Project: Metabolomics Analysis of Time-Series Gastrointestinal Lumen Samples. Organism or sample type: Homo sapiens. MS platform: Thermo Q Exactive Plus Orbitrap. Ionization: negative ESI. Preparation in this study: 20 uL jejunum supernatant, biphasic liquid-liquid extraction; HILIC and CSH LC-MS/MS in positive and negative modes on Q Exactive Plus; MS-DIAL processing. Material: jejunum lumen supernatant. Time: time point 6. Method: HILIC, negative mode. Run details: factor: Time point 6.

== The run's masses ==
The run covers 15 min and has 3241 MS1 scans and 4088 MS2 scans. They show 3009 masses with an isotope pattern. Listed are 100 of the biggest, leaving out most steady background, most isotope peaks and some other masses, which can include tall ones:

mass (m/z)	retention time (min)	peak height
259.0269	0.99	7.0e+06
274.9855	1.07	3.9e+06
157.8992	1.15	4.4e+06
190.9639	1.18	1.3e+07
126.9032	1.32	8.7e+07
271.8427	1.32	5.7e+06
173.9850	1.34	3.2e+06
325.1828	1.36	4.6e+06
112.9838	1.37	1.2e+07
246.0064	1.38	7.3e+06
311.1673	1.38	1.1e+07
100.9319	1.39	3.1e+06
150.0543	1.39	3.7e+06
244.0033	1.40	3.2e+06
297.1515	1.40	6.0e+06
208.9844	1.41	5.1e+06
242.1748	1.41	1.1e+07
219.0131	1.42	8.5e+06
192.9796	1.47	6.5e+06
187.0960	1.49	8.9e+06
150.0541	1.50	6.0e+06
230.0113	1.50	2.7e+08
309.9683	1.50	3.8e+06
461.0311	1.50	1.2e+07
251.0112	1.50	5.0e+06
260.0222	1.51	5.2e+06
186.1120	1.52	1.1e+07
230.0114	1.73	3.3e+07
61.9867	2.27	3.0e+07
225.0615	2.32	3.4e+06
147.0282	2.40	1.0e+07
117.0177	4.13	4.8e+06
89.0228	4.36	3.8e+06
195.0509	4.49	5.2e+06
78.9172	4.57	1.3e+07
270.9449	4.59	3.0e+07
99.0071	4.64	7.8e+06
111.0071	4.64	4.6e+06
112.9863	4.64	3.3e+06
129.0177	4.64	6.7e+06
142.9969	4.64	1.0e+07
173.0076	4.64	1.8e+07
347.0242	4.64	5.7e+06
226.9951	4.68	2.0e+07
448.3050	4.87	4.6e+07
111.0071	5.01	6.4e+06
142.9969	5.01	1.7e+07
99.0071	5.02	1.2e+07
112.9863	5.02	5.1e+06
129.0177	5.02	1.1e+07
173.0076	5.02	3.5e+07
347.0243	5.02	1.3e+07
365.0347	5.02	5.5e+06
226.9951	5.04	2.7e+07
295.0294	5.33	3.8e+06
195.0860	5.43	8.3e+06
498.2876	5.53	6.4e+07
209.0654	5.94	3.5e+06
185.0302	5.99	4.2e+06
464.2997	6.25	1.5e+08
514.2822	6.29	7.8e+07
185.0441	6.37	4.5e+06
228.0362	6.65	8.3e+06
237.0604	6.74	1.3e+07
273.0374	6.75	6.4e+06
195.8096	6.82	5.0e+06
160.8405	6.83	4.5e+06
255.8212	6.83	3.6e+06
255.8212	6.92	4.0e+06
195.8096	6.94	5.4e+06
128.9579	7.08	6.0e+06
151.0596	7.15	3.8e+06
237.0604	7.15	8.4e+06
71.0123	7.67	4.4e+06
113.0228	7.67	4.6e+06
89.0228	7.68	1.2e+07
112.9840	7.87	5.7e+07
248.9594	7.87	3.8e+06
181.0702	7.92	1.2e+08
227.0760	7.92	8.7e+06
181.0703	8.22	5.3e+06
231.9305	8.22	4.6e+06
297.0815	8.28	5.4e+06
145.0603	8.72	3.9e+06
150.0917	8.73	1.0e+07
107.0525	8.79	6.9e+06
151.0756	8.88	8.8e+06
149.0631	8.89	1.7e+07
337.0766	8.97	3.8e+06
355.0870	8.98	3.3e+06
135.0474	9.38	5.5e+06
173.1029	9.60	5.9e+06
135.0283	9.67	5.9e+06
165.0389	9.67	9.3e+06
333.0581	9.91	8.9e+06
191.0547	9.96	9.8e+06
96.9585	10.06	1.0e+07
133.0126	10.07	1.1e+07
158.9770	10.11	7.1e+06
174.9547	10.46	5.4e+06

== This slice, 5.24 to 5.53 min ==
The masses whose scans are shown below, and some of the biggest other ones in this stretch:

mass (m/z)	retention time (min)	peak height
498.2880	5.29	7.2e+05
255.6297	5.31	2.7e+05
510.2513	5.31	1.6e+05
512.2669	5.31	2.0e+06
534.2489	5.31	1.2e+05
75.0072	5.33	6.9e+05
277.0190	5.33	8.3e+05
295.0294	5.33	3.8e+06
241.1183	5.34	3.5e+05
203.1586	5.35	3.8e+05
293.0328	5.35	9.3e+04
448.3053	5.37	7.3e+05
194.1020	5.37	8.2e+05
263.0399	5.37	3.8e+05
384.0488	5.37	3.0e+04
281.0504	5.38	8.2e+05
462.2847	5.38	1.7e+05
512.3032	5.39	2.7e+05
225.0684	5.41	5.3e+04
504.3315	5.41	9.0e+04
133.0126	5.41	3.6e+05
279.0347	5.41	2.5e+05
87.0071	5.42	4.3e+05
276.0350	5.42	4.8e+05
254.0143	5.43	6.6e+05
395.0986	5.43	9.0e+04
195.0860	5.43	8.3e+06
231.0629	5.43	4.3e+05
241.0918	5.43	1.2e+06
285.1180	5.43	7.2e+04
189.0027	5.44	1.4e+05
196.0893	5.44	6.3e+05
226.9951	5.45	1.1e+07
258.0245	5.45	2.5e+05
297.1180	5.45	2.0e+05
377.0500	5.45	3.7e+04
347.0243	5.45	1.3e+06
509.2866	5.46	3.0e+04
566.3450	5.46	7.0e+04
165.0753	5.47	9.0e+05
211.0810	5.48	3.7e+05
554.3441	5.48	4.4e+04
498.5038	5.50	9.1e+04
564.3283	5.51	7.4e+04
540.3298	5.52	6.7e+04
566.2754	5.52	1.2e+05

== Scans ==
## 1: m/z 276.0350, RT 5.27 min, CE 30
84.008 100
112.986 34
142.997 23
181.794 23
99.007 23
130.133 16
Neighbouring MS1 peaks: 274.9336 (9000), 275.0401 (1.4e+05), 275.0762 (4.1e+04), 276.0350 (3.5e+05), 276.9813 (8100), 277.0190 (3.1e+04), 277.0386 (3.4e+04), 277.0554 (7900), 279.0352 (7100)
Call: Low-mass fragments fit 142.997 C5H3O5-, 84.008 C3H2NO2-.

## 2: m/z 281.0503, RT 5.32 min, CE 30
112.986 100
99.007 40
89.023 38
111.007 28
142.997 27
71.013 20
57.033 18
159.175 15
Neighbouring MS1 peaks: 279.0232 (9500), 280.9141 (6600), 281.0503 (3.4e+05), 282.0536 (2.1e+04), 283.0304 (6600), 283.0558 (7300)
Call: Ion formula probably C9H13O10-.
Peak formulas, by exact mass:
  m/z 142.997 C5H3O5- (loss of C4H10O5)
  m/z 112.986 C4HO4- (loss of C5H12O6)
  m/z 111.007 C5H3O3- (loss of C4H10O7)
  m/z 99.007 C4H3O3- (loss of C5H10O7)
  m/z 89.023 C3H5O3- (loss of C6H8O7)
  m/z 71.013 C3H3O2-
  m/z 57.033 C3H5O-
Candidates for C9H14O10 [M-H]-, with the chance of each:
  6% 2,3,5-trihydroxy-4-(2-hydroxypropanoyloxy)hexanedioic acid, CC(O)C(=O)OC(C(O)C(=O)O)C(O)C(O)C(=O)O
  4% O=C(O)CC(O)(CC(=O)OC(O)C(O)CO)C(=O)O
  3% O=C(O)C(C(=O)O)C1(O)OC(CO)C(O)C(O)C1O (in silico)
  87% not listed

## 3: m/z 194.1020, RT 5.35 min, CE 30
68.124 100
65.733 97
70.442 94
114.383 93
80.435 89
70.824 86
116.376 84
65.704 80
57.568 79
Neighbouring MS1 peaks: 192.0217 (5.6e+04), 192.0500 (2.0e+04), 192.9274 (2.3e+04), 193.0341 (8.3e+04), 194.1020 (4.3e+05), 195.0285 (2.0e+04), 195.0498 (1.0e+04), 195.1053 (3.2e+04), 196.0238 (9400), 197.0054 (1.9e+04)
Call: Ion formula probably C7H16NO5-. A better scan would help confirm this. Some main peaks are unassigned, so the spectrum may be mixed.

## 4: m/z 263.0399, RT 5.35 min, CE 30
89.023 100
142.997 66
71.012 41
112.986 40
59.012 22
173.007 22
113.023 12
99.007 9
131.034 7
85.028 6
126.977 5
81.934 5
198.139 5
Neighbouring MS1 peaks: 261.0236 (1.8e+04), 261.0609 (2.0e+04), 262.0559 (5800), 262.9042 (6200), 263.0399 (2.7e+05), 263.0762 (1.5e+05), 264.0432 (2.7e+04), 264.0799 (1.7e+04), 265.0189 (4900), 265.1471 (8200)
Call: The ion is C9H11O9-.
Peak formulas, by exact mass:
  m/z 173.007 C6H5O6- (loss of C3H6O3)
  m/z 142.997 C5H3O5- (loss of C4H8O4)
  m/z 131.034 C5H7O4- (loss of C4H4O5)
  m/z 113.023 C5H5O3- (loss of C4H6O6)
  m/z 112.986 C4HO4- (loss of C5H10O5)
  m/z 99.007 C4H3O3- (loss of C5H8O6)
  m/z 89.023 C3H5O3- (loss of C6H6O6)
  m/z 85.028 C4H5O2- (loss of C5H6O7)
  m/z 71.012 C3H3O2- (loss of C6H8O7)
  m/z 59.012 C2H3O2-

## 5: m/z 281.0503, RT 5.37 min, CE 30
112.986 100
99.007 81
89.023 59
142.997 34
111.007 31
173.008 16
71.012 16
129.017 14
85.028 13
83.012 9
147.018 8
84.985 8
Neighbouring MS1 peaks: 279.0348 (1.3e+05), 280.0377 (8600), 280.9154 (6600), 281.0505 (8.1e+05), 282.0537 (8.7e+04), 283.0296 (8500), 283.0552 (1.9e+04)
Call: Ion formula probably C9H13O10-.
Peak formulas, by exact mass:
  m/z 173.008 C6H5O6- (loss of C3H8O4)
  m/z 142.997 C5H3O5- (loss of C4H10O5)
  m/z 129.017 C5H5O4- (loss of C4H8O6)
  m/z 112.986 C4HO4- (loss of C5H12O6)
  m/z 111.007 C5H3O3- (loss of C4H10O7)
  m/z 99.007 C4H3O3- (loss of C5H10O7)
  m/z 89.023 C3H5O3- (loss of C6H8O7)
  m/z 85.028 C4H5O2- (loss of C5H8O8)
  m/z 83.012 C4H3O2- (loss of C5H10O8)
  m/z 71.012 C3H3O2-
Candidates for C9H14O10 [M-H]-, with the chance of each:
  6% 2,3,5-trihydroxy-4-(2-hydroxypropanoyloxy)hexanedioic acid, CC(O)C(=O)OC(C(O)C(=O)O)C(O)C(O)C(=O)O
  4% O=C(O)CC(O)(CC(=O)OC(O)C(O)CO)C(=O)O
  3% O=C(O)C(C(=O)O)C1(O)OC(CO)C(O)C(O)C1O (in silico)
  87% not listed

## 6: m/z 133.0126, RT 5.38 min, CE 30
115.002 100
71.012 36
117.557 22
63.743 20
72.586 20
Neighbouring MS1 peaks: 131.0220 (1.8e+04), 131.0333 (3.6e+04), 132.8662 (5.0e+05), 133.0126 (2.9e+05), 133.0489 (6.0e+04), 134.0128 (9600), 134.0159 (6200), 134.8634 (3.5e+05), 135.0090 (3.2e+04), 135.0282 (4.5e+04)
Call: The ion is C4H5O5-. The spectrum may be mixed.
Peak formulas, by exact mass:
  m/z 115.002 C4H3O4- (loss of H2O)
  m/z 71.012 C3H3O2- (loss of CH2O3)

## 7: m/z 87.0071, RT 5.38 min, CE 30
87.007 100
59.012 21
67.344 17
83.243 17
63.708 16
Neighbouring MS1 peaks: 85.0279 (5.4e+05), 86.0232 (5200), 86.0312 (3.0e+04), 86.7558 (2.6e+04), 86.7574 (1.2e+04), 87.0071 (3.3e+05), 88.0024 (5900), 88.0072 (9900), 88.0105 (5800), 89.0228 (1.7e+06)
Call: Ion formula probably C3H3O3-. Another ion of the same compound would help confirm this.

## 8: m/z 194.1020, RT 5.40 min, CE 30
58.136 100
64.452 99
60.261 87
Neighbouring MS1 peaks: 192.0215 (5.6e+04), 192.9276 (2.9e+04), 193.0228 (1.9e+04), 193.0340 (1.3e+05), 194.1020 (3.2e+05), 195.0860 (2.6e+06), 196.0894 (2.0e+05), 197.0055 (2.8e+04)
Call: Ion formula probably C7H16NO5-. A better scan would help confirm this. Some main peaks are unassigned, so the spectrum may be mixed.

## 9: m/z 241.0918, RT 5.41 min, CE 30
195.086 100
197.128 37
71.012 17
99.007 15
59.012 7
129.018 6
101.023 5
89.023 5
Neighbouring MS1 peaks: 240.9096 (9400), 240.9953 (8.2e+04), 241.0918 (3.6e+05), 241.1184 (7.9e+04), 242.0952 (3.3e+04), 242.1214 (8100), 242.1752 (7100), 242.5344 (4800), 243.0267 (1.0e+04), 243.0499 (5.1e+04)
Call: The ion is C8H17O8-.
Peak formulas, by exact mass:
  m/z 195.086 C7H15O6- (loss of CH2O2)
  m/z 129.018 C5H5O4-
  m/z 101.023 C4H5O3-
  m/z 99.007 C4H3O3-
  m/z 89.023 C3H5O3- (loss of C5H12O5)
  m/z 71.012 C3H3O2-
  m/z 59.012 C2H3O2- (loss of C6H14O6)

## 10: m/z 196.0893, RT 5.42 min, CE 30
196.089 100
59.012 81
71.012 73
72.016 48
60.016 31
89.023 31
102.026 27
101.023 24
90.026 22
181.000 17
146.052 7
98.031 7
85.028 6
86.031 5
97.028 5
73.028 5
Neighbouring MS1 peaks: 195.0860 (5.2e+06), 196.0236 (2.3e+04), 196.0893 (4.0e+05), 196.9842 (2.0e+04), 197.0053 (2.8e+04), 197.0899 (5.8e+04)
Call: Likely formula C7H16O6 ([M-H]-, ion C7H15O6-). The selected precursor is its M+1 isotope peak.

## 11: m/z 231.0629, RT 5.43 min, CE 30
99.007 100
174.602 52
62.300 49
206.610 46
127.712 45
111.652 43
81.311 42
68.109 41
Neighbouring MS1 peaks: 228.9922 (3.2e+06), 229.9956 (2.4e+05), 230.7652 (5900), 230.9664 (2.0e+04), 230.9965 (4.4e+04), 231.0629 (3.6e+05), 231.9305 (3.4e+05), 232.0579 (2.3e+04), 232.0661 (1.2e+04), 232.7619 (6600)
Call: Appears at about the same time as scan 9, and together they fit one molecule, C7H16O6, as [M+HCOO]- there and [M+Cl]- here. So this ion is probably C7H16ClO6-.

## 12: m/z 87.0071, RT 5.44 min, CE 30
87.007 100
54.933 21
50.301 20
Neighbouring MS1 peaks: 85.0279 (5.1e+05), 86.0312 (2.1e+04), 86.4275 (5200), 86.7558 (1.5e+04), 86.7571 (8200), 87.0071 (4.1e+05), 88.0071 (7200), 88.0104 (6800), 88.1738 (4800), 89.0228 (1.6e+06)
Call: The ion is C3H3O3-. Another ion of the same compound would help confirm this.

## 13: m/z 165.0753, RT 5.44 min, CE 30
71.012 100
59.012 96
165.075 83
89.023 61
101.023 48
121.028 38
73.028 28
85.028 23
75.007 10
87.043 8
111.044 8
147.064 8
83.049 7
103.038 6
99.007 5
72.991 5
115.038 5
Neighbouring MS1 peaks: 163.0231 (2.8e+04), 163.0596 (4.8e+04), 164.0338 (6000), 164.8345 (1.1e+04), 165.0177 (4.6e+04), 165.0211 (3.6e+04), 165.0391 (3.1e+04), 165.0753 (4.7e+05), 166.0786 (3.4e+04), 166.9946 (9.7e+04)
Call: The ion is C6H13O5-. Likely class: Organooxygen compounds.
Peak formulas, by exact mass:
  m/z 165.075 precursor
  m/z 147.064 C6H11O4- (loss of H2O)
  m/z 115.038 C5H7O3-
  m/z 111.044 C6H7O2- (loss of 3 H2O)
  m/z 103.038 C4H7O3- (loss of C2H6O2)
  m/z 101.023 C4H5O3-
  m/z 99.007 C4H3O3-
  m/z 89.023 C3H5O3- (loss of C3H8O2)
  m/z 87.043 C4H7O2- (loss of C2H6O3)
  m/z 85.028 C4H5O2-
  m/z 83.049 C5H7O-
  m/z 75.007 C2H3O3- (loss of C4H10O2)
  m/z 73.028 C3H5O2- (loss of C3H8O3)
  m/z 72.991 C2HO3-
  m/z 71.012 C3H3O2-
  m/z 59.012 C2H3O2- (loss of C4H10O3)

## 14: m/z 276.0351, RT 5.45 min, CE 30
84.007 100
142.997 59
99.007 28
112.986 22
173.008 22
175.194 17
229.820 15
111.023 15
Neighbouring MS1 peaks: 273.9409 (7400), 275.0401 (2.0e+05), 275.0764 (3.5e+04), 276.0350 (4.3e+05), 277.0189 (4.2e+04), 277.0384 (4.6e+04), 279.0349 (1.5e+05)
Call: Low-mass fragments fit 142.997 C5H3O5-, 84.007 C3H2NO2-.

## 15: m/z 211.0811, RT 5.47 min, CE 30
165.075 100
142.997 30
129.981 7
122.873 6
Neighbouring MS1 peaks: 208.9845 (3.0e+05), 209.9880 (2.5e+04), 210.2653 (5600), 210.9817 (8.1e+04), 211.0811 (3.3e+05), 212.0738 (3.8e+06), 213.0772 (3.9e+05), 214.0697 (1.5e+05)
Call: The ion is C7H15O7-.
Peak formulas, by exact mass:
  m/z 165.075 C6H13O5- (loss of CH2O2)

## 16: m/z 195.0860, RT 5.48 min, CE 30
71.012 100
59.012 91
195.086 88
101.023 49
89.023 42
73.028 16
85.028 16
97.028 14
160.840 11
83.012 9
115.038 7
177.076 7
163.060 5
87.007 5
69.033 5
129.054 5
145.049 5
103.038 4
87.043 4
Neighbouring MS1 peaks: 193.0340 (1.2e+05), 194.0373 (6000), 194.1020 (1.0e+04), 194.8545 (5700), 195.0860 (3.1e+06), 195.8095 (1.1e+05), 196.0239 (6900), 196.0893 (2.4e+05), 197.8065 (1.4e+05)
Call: Elutes with scan 9, and together they fit one molecule, C7H16O6, as [M+HCOO]- there and [M-H]- here. So this ion is probably C7H15O6-.
Peak formulas, by exact mass:
  m/z 195.086 precursor
  m/z 177.076 C7H13O5- (loss of H2O)
  m/z 163.060 C6H11O5- (loss of CH4O)
  m/z 145.049 C6H9O4-
  m/z 129.054 C6H9O3-
  m/z 115.038 C5H7O3-
  m/z 103.038 C4H7O3- (loss of C3H8O3)
  m/z 101.023 C4H5O3-
  m/z 97.028 C5H5O2-
  m/z 89.023 C3H5O3- (loss of C4H10O3)
  m/z 87.043 C4H7O2- (loss of C3H8O4)
  m/z 87.007 C3H3O3-
  m/z 85.028 C4H5O2-
  m/z 83.012 C4H3O2-
  m/z 73.028 C3H5O2- (loss of C4H10O4)
  m/z 71.012 C3H3O2-
  m/z 69.033 C4H5O-
  m/z 59.012 C2H3O2- (loss of C5H12O4)

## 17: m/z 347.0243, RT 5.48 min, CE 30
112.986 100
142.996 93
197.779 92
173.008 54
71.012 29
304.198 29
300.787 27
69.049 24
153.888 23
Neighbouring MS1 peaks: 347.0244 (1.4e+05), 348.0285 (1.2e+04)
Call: Ion formula probably C12H11O12-.
Peak formulas, by exact mass:
  m/z 173.008 C6H5O6- (loss of C6H6O6)
  m/z 142.996 C5H3O5-
  m/z 112.986 C4HO4-
  m/z 71.012 C3H3O2-

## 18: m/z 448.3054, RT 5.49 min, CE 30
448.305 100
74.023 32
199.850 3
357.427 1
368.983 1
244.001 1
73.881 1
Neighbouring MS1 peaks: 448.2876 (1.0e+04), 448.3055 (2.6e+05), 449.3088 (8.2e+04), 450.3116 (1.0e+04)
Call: Ion formula probably C26H42NO5-.
Peak formulas, by exact mass:
  m/z 448.305 precursor
  m/z 74.023 C2H4NO2-

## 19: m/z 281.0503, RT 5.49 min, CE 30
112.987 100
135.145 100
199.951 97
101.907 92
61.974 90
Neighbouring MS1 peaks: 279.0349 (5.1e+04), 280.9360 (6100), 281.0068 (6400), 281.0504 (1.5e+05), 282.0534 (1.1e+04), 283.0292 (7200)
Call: Ion formula probably C9H13O10-. A better scan would help confirm this. Some main peaks are unassigned, so the spectrum may be mixed.

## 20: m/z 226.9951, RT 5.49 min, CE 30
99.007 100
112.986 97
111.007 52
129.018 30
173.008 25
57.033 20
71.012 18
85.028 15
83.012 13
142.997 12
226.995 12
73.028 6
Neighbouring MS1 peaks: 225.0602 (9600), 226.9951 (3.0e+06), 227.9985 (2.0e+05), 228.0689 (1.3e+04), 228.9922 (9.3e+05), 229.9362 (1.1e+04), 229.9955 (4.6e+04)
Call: Likely formula C6H9ClO7 ([M-H]-, ion C6H8ClO7-).
Peak formulas, by exact mass:
  m/z 226.995 precursor
  m/z 173.008 C6H5O6-
  m/z 142.997 C5H3O5-
  m/z 129.018 C5H5O4- (loss of CH3ClO3)
  m/z 112.986 C4HO4-
  m/z 111.007 C5H3O3-
  m/z 99.007 C4H3O3- (loss of C2H5ClO4)
  m/z 85.028 C4H5O2- (loss of C2H3ClO5)
  m/z 83.012 C4H3O2- (loss of C2H5ClO5)
  m/z 73.028 C3H5O2- (loss of C3H3ClO5)
  m/z 71.012 C3H3O2- (loss of C3H5ClO5)
  m/z 57.033 C3H5O- (loss of C3H3ClO6)
Candidates, with the chance of each:
  8% O=C1OC(C(O)CO)C2(O)OC12O as [M+Cl]-
  7% 5-[(1S)-1,2-dihydroxyethyl]-4-hydroperoxyoxolane-2,3-dione, O=C1OC(C(O)CO)C(OO)C1=O as [M+Cl]-
  6% 5-[(1S)-1,2-dihydroxyethyl]-3,3-dihydroxyoxolane-2,4-dione, O=C1OC(C(O)CO)C(=O)C1(O)O as [M+Cl]-
  4% O=C(O)C(O)C(O)C(Cl)C(O)C(=O)O as [M-H]- (in silico)
  75% not listed

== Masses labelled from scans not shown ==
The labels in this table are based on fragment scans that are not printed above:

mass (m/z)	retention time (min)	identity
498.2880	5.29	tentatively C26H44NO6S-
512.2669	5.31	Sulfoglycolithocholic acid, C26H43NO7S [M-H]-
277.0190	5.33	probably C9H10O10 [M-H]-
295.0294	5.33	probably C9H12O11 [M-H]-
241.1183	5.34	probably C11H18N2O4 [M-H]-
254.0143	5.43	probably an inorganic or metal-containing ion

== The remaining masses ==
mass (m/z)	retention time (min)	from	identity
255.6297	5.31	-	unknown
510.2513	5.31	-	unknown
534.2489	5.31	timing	probably [M+Na-2H]- of the molecule that gives 512.2669 (Sulfoglycolithocholic acid)
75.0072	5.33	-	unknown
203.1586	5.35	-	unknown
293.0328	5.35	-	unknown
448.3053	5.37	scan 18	tentatively C26H42NO5-
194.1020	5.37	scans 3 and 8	tentatively C7H16NO5- (the spectrum may be mixed)
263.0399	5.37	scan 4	C9H11O9-
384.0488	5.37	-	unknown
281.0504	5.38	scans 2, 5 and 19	tentatively C9H13O10-
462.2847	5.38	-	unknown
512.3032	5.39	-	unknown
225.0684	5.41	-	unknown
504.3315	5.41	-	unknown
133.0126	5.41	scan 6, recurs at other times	C4H5O5- (the spectrum may be mixed) (perhaps background, or a peak's tail)
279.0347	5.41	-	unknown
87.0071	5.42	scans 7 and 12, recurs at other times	tentatively C3H3O3- (perhaps background, or a peak's tail)
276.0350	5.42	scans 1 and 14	unknown
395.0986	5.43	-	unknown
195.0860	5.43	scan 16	C7H15O6-, which with 241.0918 and 231.0629 fits [M-H]- of C7H16O6
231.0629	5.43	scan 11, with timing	probably [M+Cl]- of the molecule that gives 195.0860 (C7H16O6)
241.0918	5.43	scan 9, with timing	probably [M+HCOO]- of the molecule that gives 195.0860 (C7H16O6)
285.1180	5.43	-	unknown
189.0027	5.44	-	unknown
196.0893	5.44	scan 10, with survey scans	probably an isotope peak of 195.0860
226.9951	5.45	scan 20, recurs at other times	probably C6H9ClO7 [M-H]- (perhaps background, or a peak's tail)
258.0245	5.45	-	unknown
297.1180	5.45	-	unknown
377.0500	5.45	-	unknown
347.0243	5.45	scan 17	tentatively C12H11O12-
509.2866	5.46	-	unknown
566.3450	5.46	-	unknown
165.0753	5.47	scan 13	C6H13O5-
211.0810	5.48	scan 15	C7H15O7-
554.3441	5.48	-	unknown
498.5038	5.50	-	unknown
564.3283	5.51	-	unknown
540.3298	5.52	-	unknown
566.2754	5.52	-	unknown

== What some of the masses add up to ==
- At 5.31 min, 2 masses probably come from one molecule, Sulfoglycolithocholic acid (C26H43NO7S): 512.2669 [M-H]- and 534.2489 [M+Na-2H]-.
- At 5.43 min, 3 masses probably come from one molecule, C7H16O6: 195.0860 [M-H]-, 241.0918 [M+HCOO]- and 231.0629 [M+Cl]-.